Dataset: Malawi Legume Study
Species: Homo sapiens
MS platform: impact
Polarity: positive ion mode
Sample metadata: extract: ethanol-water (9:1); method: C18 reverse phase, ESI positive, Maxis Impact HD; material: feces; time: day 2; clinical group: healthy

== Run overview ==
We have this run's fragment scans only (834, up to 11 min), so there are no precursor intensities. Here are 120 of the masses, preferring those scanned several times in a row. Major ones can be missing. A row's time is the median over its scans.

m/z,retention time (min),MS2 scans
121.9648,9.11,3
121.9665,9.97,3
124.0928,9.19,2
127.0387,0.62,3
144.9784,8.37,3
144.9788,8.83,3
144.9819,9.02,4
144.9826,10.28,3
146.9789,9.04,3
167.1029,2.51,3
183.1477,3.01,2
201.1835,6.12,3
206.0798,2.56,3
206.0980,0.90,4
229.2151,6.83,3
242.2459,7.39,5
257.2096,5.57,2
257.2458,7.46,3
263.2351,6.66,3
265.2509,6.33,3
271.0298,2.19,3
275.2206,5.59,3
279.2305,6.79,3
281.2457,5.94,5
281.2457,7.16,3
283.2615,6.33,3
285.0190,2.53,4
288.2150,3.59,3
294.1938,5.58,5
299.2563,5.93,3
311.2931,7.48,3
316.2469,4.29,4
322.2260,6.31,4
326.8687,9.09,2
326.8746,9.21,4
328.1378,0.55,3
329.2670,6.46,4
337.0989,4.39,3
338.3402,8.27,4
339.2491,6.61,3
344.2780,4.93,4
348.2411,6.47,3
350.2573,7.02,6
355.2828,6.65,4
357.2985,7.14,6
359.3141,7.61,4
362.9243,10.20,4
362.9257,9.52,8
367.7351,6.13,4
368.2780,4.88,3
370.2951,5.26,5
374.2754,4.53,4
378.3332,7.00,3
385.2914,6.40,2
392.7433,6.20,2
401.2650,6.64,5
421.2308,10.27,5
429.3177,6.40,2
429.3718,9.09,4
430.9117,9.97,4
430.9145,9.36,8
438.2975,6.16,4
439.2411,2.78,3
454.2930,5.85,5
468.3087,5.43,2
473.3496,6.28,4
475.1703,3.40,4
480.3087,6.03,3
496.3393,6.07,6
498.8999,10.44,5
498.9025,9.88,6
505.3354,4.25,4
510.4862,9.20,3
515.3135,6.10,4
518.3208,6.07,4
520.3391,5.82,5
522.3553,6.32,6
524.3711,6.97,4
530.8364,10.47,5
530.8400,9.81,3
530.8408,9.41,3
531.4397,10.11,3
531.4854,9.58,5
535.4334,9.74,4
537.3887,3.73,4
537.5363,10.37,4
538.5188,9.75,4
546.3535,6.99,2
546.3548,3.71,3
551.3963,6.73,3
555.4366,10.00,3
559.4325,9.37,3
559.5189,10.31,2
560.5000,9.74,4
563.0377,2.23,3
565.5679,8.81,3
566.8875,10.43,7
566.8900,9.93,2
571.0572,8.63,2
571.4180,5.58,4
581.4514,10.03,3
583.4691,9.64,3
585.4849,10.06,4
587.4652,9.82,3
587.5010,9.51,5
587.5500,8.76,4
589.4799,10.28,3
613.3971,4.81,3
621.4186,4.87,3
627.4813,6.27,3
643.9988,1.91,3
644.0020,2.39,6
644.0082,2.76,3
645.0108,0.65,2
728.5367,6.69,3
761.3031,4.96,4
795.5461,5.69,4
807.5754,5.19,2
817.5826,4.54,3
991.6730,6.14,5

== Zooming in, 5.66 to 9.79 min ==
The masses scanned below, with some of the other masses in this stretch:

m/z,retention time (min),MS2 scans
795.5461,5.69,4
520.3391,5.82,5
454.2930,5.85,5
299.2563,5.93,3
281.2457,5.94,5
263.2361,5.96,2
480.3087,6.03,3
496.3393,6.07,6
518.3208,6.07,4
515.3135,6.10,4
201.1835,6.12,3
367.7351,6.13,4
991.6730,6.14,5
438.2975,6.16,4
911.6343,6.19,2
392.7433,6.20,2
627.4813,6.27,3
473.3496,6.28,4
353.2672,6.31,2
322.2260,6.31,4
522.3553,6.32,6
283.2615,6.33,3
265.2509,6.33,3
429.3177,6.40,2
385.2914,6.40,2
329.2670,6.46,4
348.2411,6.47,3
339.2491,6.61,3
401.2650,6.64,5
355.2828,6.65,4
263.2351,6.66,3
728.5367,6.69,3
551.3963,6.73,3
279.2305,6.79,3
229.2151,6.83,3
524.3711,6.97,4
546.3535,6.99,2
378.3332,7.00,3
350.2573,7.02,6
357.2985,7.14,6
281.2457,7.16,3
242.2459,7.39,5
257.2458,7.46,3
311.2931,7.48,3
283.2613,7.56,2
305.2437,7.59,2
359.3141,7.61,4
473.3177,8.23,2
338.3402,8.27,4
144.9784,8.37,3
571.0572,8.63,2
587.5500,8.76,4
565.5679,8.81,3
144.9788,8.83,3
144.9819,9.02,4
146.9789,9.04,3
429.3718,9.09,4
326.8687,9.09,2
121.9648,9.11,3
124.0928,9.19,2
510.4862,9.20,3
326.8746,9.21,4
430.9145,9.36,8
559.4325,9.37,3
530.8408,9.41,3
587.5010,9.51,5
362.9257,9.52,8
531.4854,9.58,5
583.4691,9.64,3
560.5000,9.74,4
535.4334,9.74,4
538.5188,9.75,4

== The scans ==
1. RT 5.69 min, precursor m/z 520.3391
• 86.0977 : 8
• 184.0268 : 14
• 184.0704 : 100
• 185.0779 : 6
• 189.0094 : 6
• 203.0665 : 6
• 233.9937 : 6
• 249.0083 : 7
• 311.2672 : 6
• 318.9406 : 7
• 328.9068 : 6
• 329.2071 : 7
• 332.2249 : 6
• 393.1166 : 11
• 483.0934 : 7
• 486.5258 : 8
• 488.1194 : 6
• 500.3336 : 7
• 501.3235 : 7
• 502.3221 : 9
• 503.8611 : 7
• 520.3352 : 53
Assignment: Composition C26H51NO7P+; not identified further.

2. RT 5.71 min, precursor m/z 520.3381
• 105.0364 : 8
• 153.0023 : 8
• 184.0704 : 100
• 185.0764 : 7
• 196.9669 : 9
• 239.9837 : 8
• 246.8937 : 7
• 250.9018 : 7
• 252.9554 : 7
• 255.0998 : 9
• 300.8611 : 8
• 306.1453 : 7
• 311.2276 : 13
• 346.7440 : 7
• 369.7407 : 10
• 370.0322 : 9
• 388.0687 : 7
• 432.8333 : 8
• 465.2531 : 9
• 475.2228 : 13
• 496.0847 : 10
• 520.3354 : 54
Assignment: Ion formula probably C26H51NO7P+.

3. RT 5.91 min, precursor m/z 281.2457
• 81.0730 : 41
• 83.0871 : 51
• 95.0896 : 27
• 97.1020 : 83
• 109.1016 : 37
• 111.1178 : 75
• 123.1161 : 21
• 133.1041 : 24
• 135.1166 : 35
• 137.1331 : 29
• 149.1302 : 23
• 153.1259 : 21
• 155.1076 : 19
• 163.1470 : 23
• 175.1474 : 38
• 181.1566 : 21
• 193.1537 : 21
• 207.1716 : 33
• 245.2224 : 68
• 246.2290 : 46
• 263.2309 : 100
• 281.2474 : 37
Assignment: Composition C18H33O2+; not identified further. A better scan would help confirm this.

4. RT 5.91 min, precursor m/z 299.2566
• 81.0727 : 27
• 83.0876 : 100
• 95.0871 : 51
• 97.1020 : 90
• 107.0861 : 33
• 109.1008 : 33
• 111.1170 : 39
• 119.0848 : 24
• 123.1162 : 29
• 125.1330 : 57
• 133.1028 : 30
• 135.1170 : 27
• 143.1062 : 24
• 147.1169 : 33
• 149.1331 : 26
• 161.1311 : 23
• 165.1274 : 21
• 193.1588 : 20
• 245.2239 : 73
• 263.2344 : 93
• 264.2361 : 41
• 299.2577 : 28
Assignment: Likely formula C18H34O3 ([M+H]+, ion C18H35O3+).
Peak formulas, by exact mass:
  m/z 299.2577 C18H35O3+ (precursor)
  m/z 263.2344 C18H31O+
  m/z 161.1311 C12H17+
  m/z 149.1331 C11H17+
  m/z 147.1169 C11H15+
  m/z 143.1062 C8H15O2+
  m/z 135.1170 C10H15+
  m/z 125.1330 C9H17+
  m/z 123.1162 C9H15+
  m/z 119.0848 C9H11+
  m/z 111.1170 C8H15+
  m/z 109.1008 C8H13+
  m/z 107.0861 C8H11+
  m/z 97.1020 C7H13+
Chance of each structure for C18H34O3 [M+H]+:
  FA 18:1+1O, CCCCCCCCC1OC1CCCCCCCC(=O)O, p=0.30
  10-Oxooctadecanoic acid, CCCCCCCCC(=O)CCCCCCCCC(=O)O, p=0.05
  12-Oxooctadecanoic acid, CCCCCCC(=O)CCCCCCCCCCC(=O)O, p=0.04
  something else, p=0.61

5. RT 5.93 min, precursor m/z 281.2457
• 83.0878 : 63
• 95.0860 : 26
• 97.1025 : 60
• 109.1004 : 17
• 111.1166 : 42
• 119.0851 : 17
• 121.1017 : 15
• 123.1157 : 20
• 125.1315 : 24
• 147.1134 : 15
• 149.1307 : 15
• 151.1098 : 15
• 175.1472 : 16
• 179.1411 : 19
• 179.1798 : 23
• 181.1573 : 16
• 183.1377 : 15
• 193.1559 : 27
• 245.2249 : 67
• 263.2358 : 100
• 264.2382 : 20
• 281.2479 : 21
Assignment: Comes out with scan 4, and together they fit one molecule, C18H34O3, as [M+H]+ there and [M+H-H2O]+ here. So this ion is probably C18H33O2+.
Peak formulas, by exact mass:
  m/z 281.2479 C18H33O2+ (precursor)
  m/z 263.2358 C18H31O+
  m/z 245.2249 C18H29+
  m/z 183.1377 C11H19O2+
  m/z 181.1573 C12H21O+
  m/z 179.1798 C13H23+
  m/z 125.1315 C9H17+
  m/z 123.1157 C9H15+
  m/z 121.1017 C9H13+
  m/z 119.0851 C9H11+
  m/z 111.1166 C8H15+
  m/z 109.1004 C8H13+
  m/z 95.0860 C7H11+

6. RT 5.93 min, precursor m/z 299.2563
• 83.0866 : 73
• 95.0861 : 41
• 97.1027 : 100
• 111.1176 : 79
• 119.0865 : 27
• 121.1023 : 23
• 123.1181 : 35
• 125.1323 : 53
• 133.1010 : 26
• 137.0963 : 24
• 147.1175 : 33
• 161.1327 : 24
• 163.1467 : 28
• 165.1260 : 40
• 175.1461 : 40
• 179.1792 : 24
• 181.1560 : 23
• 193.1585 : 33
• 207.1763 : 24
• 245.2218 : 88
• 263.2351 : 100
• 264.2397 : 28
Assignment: Composition C18H35O3+; not identified further. Likely class: Fatty Acyls.
Peak formulas, by exact mass:
  m/z 263.2351 C18H31O+
  m/z 179.1792 C13H23+
  m/z 163.1467 C12H19+
  m/z 161.1327 C12H17+
  m/z 147.1175 C11H15+
  m/z 137.0963 C9H13O+
  m/z 133.1010 C10H13+
  m/z 125.1323 C9H17+
  m/z 119.0865 C9H11+
  m/z 111.1176 C8H15+
  m/z 95.0861 C7H11+
  m/z 83.0866 C6H11+

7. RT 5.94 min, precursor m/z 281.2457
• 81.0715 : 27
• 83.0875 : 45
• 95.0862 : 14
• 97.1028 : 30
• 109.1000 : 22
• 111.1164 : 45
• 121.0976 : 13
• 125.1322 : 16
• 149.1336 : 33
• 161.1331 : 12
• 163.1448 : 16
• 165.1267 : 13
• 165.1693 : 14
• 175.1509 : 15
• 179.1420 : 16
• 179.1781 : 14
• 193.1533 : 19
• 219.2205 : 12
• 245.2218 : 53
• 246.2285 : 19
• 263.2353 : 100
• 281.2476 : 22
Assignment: Comes out with scan 4, and together they fit one molecule, C18H34O3, as [M+H]+ there and [M+H-H2O]+ here. So this ion is probably C18H33O2+.

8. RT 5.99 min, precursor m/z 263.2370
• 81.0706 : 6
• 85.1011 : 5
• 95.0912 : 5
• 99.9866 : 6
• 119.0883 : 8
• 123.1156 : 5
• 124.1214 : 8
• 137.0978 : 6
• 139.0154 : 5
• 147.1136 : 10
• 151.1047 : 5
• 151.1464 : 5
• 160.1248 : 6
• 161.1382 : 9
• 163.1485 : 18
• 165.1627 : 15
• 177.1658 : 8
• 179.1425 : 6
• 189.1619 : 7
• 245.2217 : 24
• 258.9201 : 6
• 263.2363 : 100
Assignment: Elutes with scan 4, and the two masses fit one molecule, C18H34O3, as [M+H]+ there and [M+H-2H2O]+ here. That would make the ion C18H31O+.

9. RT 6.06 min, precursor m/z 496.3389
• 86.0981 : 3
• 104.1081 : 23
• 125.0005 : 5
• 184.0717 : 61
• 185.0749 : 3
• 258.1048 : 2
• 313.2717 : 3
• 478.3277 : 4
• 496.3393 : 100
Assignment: Level 3: LPC 16:0 | C24H50NO7P | [M+H]+. Branching and the place of the chain on the backbone are not determined.
Peak formulas, by exact mass:
  m/z 496.3393 C24H51NO7P+ (precursor)
  m/z 478.3277 C24H49NO6P+
  m/z 313.2717 C19H37O3+
  m/z 184.0717 C5H15NO4P+
  m/z 125.0005 C2H6O4P+
  m/z 104.1081 C5H14NO+

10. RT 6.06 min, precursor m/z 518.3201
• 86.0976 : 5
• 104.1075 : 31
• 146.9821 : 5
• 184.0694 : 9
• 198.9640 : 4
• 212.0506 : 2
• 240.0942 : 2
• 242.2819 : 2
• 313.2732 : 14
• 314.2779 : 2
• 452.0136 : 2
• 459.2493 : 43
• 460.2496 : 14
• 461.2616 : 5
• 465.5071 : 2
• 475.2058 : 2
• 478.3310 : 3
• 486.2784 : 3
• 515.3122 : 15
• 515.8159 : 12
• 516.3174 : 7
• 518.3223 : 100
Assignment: Elutes with scan 9, and together they fit one molecule, C24H50NO7P, as [M+H]+ there and [M+Na]+ here. Tentatively the lipid LPC 16:0 (C24H50NO7P, [M+Na]+).
Peak formulas, by exact mass:
  m/z 518.3223 C24H50NNaO7P+ (precursor)
  m/z 478.3310 C24H49NO6P+
  m/z 461.2616 C21H43NaO7P+
  m/z 459.2493 C21H41NaO7P+
  m/z 313.2732 C19H37O3+
  m/z 242.2819 C16H36N+
  m/z 146.9821 C2H5NaO4P+
  m/z 104.1075 C5H14NO+

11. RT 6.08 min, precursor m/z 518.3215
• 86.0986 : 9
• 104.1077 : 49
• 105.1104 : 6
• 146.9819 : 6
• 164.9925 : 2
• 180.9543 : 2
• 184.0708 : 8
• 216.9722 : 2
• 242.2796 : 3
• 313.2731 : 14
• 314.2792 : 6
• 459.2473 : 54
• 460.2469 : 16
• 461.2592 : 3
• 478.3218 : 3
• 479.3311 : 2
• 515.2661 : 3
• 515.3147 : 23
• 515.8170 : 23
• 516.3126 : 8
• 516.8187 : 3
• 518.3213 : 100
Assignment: Elutes with scan 9, and the two masses fit one molecule, C24H50NO7P, as [M+H]+ there and [M+Na]+ here. Tentatively the lipid LPC 16:0 (C24H50NO7P, [M+Na]+).
Peak formulas, by exact mass:
  m/z 518.3213 C24H50NNaO7P+ (precursor)
  m/z 459.2473 C21H41NaO7P+
  m/z 313.2731 C19H37O3+
  m/z 146.9819 C2H5NaO4P+
  m/z 104.1077 C5H14NO+

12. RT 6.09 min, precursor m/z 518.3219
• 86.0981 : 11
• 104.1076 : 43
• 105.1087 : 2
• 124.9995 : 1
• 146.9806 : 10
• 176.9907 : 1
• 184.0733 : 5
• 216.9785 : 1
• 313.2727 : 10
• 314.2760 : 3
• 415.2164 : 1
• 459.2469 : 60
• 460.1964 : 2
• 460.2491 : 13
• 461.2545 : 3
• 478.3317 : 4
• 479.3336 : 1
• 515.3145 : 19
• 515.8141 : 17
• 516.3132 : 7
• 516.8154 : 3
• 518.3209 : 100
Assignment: Elutes with scan 9, and the two masses fit one molecule, C24H50NO7P, as [M+H]+ there and [M+Na]+ here. Tentatively the lipid LPC 16:0 (C24H50NO7P, [M+Na]+).
Peak formulas, by exact mass:
  m/z 518.3209 C24H50NNaO7P+ (precursor)
  m/z 478.3317 C24H49NO6P+
  m/z 459.2469 C21H41NaO7P+
  m/z 313.2727 C19H37O3+
  m/z 146.9806 C2H5NaO4P+
  m/z 104.1076 C5H14NO+

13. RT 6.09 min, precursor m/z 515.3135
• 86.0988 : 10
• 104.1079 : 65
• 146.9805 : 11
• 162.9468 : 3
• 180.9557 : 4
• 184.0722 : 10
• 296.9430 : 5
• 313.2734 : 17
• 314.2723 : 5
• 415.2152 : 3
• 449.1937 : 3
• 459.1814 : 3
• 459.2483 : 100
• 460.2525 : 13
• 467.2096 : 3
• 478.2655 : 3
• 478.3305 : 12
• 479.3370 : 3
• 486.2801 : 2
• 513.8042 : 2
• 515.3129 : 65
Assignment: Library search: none. No confident formula. Mass differences fit C4H8 to 459.2483. Fragments with one fitting formula: 104.1079 C5H14NO+. Often a marker: 104.1079 (choline); isomers are possible.

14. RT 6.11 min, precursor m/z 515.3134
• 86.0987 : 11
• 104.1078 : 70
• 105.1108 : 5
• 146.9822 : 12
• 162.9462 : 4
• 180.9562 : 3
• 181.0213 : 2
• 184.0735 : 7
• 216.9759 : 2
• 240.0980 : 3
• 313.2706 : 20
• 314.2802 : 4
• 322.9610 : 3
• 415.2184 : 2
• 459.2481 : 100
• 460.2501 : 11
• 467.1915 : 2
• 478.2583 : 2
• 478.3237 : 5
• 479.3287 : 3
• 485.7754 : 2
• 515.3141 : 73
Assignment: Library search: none. No confident formula. Mass differences fit C4H8 to 459.2481. Fragments with one fitting formula: 104.1078 C5H14NO+. Often a marker: 104.1078 (choline); isomers are possible.

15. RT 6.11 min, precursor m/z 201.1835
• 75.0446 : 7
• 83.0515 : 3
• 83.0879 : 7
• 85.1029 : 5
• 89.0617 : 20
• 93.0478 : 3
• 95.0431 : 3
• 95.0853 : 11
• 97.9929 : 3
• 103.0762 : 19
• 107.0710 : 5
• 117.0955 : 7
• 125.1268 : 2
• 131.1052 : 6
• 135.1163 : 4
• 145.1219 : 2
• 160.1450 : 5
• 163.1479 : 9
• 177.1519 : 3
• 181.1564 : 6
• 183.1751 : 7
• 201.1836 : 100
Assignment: Ion formula probably C12H25O2+. A better scan would help confirm this.

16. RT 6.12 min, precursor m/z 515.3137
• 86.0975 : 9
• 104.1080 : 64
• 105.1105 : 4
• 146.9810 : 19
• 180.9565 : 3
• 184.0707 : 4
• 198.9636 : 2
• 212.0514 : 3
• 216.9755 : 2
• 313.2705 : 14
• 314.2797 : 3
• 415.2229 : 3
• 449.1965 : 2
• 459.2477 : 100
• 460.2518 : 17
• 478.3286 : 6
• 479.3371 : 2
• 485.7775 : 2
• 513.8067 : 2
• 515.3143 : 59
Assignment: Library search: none. No confident formula. Mass differences fit C4H8 to 459.2477. Fragments with one fitting formula: 104.1080 C5H14NO+, 86.0975 C5H12N+. Often a marker: 104.1080 (choline); isomers are possible.

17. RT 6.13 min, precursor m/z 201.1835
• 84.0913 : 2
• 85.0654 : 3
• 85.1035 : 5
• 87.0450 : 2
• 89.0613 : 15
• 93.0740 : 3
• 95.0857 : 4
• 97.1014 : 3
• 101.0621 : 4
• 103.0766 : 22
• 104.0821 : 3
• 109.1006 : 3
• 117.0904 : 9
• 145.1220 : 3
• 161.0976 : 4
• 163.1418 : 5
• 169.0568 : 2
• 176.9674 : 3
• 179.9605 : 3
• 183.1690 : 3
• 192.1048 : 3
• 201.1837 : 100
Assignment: Ion formula probably C12H25O2+.

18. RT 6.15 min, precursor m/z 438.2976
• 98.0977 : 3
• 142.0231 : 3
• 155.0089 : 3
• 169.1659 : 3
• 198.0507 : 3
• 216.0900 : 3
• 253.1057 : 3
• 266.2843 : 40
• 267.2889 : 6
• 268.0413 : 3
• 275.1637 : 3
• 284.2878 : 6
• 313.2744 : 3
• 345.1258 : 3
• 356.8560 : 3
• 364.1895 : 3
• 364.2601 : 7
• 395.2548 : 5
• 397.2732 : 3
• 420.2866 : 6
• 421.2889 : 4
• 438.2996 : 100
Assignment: Tentatively the lipid LPE O-16:1 (C21H44NO6P, [M+H]+).
Peak formulas, by exact mass:
  m/z 438.2996 C21H45NO6P+ (precursor)
  m/z 420.2866 C21H43NO5P+
  m/z 397.2732 C19H42O6P+
  m/z 395.2548 C19H40O6P+
  m/z 364.2601 C18H39NO4P+
  m/z 313.2744 C19H37O3+
  m/z 266.2843 C18H36N+
  m/z 198.0507 C5H13NO5P+
  m/z 155.0089 C3H8O5P+

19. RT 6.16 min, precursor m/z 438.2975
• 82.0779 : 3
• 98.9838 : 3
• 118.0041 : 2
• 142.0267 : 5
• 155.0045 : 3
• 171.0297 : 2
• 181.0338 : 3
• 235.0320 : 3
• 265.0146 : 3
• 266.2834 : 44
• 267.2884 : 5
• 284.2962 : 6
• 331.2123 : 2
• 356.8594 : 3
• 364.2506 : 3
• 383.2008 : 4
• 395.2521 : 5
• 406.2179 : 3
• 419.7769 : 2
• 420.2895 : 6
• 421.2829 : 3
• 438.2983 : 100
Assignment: Tentatively the lipid LPE O-16:1 (C21H44NO6P, [M+H]+).
Peak formulas, by exact mass:
  m/z 438.2983 C21H45NO6P+ (precursor)
  m/z 420.2895 C21H43NO5P+
  m/z 395.2521 C19H40O6P+
  m/z 284.2962 C18H38NO+
  m/z 266.2834 C18H36N+
  m/z 142.0267 C2H9NO4P+
  m/z 98.9838 H4O4P+

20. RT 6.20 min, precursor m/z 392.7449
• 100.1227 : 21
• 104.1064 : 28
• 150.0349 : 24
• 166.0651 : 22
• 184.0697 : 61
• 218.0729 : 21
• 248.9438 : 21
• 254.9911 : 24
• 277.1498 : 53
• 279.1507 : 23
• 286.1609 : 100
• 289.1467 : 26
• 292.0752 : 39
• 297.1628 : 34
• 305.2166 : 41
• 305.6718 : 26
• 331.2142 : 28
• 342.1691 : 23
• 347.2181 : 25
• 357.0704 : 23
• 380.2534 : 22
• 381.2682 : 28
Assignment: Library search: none. No confident formula. Fragments with one fitting formula: 104.1064 C5H14NO+. Often a marker: 104.1064 (choline); isomers are possible.

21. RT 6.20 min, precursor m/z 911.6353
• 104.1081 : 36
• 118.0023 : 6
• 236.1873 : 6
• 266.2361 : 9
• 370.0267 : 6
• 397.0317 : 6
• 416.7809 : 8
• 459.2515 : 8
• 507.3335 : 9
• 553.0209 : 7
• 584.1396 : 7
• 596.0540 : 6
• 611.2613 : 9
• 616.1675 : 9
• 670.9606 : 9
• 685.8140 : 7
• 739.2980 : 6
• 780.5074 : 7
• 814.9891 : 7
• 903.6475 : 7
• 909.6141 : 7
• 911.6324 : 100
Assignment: Ion formula probably C45H92NaO16+. Another ion of the same compound would help confirm this.

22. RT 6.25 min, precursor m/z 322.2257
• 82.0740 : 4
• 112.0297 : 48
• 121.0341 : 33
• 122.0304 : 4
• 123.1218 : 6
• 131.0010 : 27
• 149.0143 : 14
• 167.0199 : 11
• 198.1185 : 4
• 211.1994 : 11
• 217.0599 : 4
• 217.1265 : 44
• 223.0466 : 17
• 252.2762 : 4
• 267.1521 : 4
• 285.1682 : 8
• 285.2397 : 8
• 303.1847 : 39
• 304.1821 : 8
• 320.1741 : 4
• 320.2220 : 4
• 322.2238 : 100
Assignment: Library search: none. No confident formula.

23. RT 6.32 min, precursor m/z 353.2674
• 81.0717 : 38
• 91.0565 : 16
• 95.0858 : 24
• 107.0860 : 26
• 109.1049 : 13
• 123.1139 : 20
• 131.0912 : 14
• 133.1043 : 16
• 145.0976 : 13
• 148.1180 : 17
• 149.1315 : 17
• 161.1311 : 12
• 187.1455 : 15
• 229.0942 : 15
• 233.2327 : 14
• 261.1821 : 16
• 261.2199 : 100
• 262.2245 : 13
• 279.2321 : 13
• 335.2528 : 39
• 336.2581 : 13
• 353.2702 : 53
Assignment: Ion formula probably C21H37O4+.

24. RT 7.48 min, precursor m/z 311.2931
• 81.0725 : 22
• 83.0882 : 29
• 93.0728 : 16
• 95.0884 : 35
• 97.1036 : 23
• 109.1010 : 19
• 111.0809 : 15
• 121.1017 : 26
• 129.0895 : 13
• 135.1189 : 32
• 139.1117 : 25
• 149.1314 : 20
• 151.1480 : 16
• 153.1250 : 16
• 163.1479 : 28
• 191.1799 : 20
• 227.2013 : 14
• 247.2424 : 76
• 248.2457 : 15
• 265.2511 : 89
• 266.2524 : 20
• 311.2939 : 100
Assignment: Likely formula C20H38O2 ([M+H]+, ion C20H39O2+). Likely class: Fatty Acyls.
Peak formulas, by exact mass:
  m/z 311.2939 C20H39O2+ (precursor)
  m/z 265.2511 C18H33O+
  m/z 247.2424 C18H31+
  m/z 227.2013 C14H27O2+
  m/z 163.1479 C12H19+
  m/z 151.1480 C11H19+
  m/z 149.1314 C11H17+
  m/z 139.1117 C9H15O+
  m/z 129.0895 C7H13O2+
  m/z 121.1017 C9H13+
  m/z 111.0809 C7H11O+
  m/z 109.1010 C8H13+

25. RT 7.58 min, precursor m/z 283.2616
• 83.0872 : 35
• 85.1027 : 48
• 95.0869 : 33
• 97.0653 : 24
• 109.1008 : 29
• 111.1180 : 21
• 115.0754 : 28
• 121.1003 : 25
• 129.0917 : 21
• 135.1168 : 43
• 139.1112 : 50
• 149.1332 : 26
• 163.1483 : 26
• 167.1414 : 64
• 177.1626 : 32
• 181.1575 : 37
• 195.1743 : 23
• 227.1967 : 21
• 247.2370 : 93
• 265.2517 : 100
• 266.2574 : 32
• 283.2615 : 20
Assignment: Composition C18H35O2+; not identified further.
Peak formulas, by exact mass:
  m/z 283.2615 C18H35O2+ (precursor)
  m/z 265.2517 C18H33O+
  m/z 195.1743 C13H23O+
  m/z 181.1575 C12H21O+
  m/z 167.1414 C11H19O+
  m/z 149.1332 C11H17+
  m/z 139.1112 C9H15O+
  m/z 135.1168 C10H15+
  m/z 129.0917 C7H13O2+
  m/z 121.1003 C9H13+
  m/z 115.0754 C6H11O2+
  m/z 109.1008 C8H13+
  m/z 97.0653 C6H9O+

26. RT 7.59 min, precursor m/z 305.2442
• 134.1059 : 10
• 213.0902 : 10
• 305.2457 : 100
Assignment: Composition C18H34NaO2+; not identified further. Another ion of the same compound would help confirm this.

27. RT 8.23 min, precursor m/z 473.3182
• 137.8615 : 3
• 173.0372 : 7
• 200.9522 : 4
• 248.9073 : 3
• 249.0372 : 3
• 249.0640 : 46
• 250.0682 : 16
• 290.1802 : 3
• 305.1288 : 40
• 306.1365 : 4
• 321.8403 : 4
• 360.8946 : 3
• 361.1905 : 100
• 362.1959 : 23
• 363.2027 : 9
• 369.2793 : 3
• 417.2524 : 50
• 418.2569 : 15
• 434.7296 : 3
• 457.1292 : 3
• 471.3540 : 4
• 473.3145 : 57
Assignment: Likely formula C29H45O3P ([M+H]+, ion C29H46O3P+).
Peak formulas, by exact mass:
  m/z 473.3145 C29H46O3P+ (precursor)
  m/z 417.2524 C25H38O3P+
  m/z 361.1905 C21H30O3P+
  m/z 305.1288 C17H22O3P+
Chance of each structure for C29H45O3P [M+H]+:
  CC(C)(C)c1ccc(OP(C)(=O)Oc2ccc(C(C)(C)C)cc2C(C)(C)C)c(C(C)(C)C)c1, p=0.25
  bis(2,4-ditert-butylphenyl) methyl phosphite, COP(Oc1ccc(C(C)(C)C)cc1C(C)(C)C)Oc1ccc(C(C)(C)C)cc1C(C)(C)C, p=0.14
  Cc1cc(C(C)(C)C)c(OP(O)Oc2ccc(C(C)(C)C)cc2C(C)(C)C)c(C(C)(C)C)c1, p=0.11
  something else, p=0.50

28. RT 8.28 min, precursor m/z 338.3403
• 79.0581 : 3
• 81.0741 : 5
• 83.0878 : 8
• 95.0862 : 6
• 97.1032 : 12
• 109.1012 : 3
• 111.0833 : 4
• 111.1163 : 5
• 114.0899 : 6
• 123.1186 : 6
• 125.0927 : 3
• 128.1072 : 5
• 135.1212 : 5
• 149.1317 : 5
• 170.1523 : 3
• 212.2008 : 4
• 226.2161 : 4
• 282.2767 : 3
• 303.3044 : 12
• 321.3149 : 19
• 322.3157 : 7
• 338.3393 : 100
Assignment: Likely formula C22H43NO ([M+H]+, ion C22H44NO+).
Peak formulas, by exact mass:
  m/z 338.3393 C22H44NO+ (precursor)
  m/z 321.3149 C22H41O+
  m/z 303.3044 C22H39+
  m/z 282.2767 C18H36NO+
  m/z 226.2161 C14H28NO+
  m/z 212.2008 C13H26NO+
  m/z 170.1523 C10H20NO+
  m/z 149.1317 C11H17+
  m/z 128.1072 C7H14NO+
  m/z 114.0899 C6H12NO+
  m/z 111.1163 C8H15+
  m/z 109.1012 C8H13+
  m/z 95.0862 C7H11+

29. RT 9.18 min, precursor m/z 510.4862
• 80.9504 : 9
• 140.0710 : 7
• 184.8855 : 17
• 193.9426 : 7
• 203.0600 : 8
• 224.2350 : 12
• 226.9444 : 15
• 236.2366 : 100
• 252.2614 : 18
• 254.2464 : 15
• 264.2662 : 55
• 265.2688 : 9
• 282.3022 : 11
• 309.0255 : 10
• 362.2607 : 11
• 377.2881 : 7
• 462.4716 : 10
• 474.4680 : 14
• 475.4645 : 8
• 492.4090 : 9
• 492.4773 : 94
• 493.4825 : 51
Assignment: [M+H]+ of Cer 32:1;O2, C32H63NO3 (rule-based lipid annotation).
Peak formulas, by exact mass:
  m/z 492.4773 C32H62NO2+
  m/z 474.4680 C32H60NO+
  m/z 264.2662 C18H34N+
  m/z 254.2464 C16H32NO+
  m/z 236.2366 C16H30N+
  m/z 224.2350 C15H30N+
  m/z 140.0710 C7H10NO2+

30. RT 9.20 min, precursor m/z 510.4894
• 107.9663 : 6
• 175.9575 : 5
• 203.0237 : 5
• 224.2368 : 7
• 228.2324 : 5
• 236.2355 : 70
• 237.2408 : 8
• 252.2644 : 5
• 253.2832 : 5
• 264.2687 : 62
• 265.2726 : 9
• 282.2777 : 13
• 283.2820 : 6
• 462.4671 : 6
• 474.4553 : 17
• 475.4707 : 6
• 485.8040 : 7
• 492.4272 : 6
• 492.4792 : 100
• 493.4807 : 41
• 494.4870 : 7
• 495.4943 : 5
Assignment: Fragments are those of a ceramide. Mass fits Cer 32:1;O2, C32H63NO3, as [M+H]+.
Peak formulas, by exact mass:
  m/z 492.4792 C32H62NO2+
  m/z 462.4671 C31H60NO+
  m/z 282.2777 C18H36NO+
  m/z 264.2687 C18H34N+
  m/z 236.2355 C16H30N+
  m/z 228.2324 C14H30NO+
  m/z 224.2368 C15H30N+

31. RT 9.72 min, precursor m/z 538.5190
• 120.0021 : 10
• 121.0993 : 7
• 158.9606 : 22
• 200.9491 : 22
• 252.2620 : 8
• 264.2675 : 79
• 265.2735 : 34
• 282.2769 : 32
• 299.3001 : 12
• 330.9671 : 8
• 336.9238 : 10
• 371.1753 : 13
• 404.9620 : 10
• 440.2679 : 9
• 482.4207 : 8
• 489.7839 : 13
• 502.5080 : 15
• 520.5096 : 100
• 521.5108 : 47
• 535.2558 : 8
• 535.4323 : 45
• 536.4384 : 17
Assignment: [M+H]+ of Cer 18:1;O2/16:0, C34H67NO3 (rule-based lipid annotation).
Peak formulas, by exact mass:
  m/z 520.5096 C34H66NO2+
  m/z 282.2769 C18H36NO+
  m/z 264.2675 C18H34N+

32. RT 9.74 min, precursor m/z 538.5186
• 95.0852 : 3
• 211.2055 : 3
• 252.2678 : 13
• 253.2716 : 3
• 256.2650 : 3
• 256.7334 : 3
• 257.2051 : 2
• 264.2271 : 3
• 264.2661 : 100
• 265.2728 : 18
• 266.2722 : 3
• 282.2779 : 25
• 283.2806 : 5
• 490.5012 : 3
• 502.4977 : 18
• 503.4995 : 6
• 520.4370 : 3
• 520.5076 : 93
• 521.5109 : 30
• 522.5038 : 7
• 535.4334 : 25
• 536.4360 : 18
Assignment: Fragments are those of a ceramide. Mass fits Cer 18:1;O2/16:0, C34H67NO3, as [M+H]+.
Peak formulas, by exact mass:
  m/z 520.5076 C34H66NO2+
  m/z 502.4977 C34H64NO+
  m/z 282.2779 C18H36NO+
  m/z 264.2661 C18H34N+
  m/z 252.2678 C17H34N+

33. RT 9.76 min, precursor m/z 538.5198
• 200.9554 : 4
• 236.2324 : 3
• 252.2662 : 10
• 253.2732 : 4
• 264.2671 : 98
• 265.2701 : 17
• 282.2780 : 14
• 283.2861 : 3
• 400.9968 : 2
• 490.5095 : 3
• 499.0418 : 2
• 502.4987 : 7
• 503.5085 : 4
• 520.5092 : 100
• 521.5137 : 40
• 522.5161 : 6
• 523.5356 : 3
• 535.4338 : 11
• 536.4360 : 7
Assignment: Fragments are those of a ceramide. Mass fits Cer 18:1;O2/16:0, C34H67NO3, as [M+H]+. Double-bond positions are not determined.
Peak formulas, by exact mass:
  m/z 520.5092 C34H66NO2+
  m/z 502.4987 C34H64NO+
  m/z 282.2780 C18H36NO+
  m/z 264.2671 C18H34N+
  m/z 252.2662 C17H34N+

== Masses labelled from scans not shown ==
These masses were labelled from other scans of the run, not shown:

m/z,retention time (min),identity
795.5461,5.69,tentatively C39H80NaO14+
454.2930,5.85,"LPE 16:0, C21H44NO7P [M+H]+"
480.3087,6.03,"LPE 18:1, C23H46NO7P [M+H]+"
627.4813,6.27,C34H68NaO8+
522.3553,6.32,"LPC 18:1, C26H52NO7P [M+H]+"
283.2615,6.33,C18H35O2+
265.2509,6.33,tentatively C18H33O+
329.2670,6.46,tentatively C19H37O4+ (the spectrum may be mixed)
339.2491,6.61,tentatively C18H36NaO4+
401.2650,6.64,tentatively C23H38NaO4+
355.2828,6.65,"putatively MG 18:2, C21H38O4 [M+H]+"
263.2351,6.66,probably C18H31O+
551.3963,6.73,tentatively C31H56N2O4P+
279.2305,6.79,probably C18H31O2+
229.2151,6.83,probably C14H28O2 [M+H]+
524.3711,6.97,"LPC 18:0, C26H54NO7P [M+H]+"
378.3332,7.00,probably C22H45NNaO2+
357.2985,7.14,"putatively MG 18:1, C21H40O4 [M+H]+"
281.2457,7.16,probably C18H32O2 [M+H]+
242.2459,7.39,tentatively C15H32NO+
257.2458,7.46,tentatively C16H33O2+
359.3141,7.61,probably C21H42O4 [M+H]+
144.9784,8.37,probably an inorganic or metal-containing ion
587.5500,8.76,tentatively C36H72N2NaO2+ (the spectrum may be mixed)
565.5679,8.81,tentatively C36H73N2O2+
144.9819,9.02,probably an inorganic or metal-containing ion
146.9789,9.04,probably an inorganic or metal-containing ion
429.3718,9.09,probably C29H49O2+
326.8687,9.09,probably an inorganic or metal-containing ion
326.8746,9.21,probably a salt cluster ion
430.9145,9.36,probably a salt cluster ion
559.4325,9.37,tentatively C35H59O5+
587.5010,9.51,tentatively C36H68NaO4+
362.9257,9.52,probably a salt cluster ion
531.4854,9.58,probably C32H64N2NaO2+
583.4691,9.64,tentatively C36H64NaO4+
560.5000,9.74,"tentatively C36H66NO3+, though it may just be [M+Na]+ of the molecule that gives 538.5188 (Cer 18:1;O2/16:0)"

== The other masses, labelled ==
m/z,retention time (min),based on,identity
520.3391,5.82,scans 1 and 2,probably C26H51NO7P+
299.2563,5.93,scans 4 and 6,probably C18H34O3 [M+H]+
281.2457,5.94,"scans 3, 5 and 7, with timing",probably [M+H-H2O]+ of the molecule that gives 299.2563 (C18H34O3)
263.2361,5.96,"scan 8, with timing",probably [M+H-2H2O]+ of the molecule that gives 299.2563 (C18H34O3)
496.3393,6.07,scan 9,"LPC 16:0, C24H50NO7P [M+H]+"
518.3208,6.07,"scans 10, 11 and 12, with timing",probably [M+Na]+ of the molecule that gives 496.3393 (LPC 16:0)
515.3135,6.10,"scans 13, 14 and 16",unknown
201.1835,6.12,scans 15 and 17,tentatively C12H25O2+
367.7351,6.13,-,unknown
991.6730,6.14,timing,probably [2M+H]+ of the molecule that gives 496.3393 (LPC 16:0)
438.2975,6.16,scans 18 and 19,"tentatively LPE O-16:1, C21H44NO6P [M+H]+"
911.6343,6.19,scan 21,tentatively C45H92NaO16+
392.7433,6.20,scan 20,unknown
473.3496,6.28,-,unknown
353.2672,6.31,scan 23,tentatively C21H37O4+
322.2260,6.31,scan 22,unknown
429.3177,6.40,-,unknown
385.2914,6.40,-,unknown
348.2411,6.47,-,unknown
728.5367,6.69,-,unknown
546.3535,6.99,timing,probably [M+Na]+ of the molecule that gives 524.3711 (LPC 18:0)
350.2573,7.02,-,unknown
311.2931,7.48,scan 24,probably C20H38O2 [M+H]+
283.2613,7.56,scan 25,C18H35O2+
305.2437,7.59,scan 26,probably C18H34NaO2+
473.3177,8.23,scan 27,probably C29H45O3P [M+H]+
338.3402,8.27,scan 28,probably C22H43NO [M+H]+
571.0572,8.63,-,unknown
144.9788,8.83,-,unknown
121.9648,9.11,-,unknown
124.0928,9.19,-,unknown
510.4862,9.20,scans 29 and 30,"Cer 32:1;O2, C32H63NO3 [M+H]+"
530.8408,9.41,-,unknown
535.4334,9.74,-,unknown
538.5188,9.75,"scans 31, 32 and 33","Cer 18:1;O2/16:0, C34H67NO3 [M+H]+"

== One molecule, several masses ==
- At 5.93 min, 3 masses probably come from one molecule, C18H34O3: 299.2563 [M+H]+, 281.2457 [M+H-H2O]+ and 263.2361 [M+H-2H2O]+.
- At 6.07 min, 3 masses probably come from one molecule, LPC 16:0 (C24H50NO7P): 496.3393 [M+H]+, 518.3208 [M+Na]+ and 991.6730 [2M+H]+.
- At 6.97 min, 2 masses probably come from one molecule, LPC 18:0 (C26H54NO7P): 524.3711 [M+H]+ and 546.3535 [M+Na]+.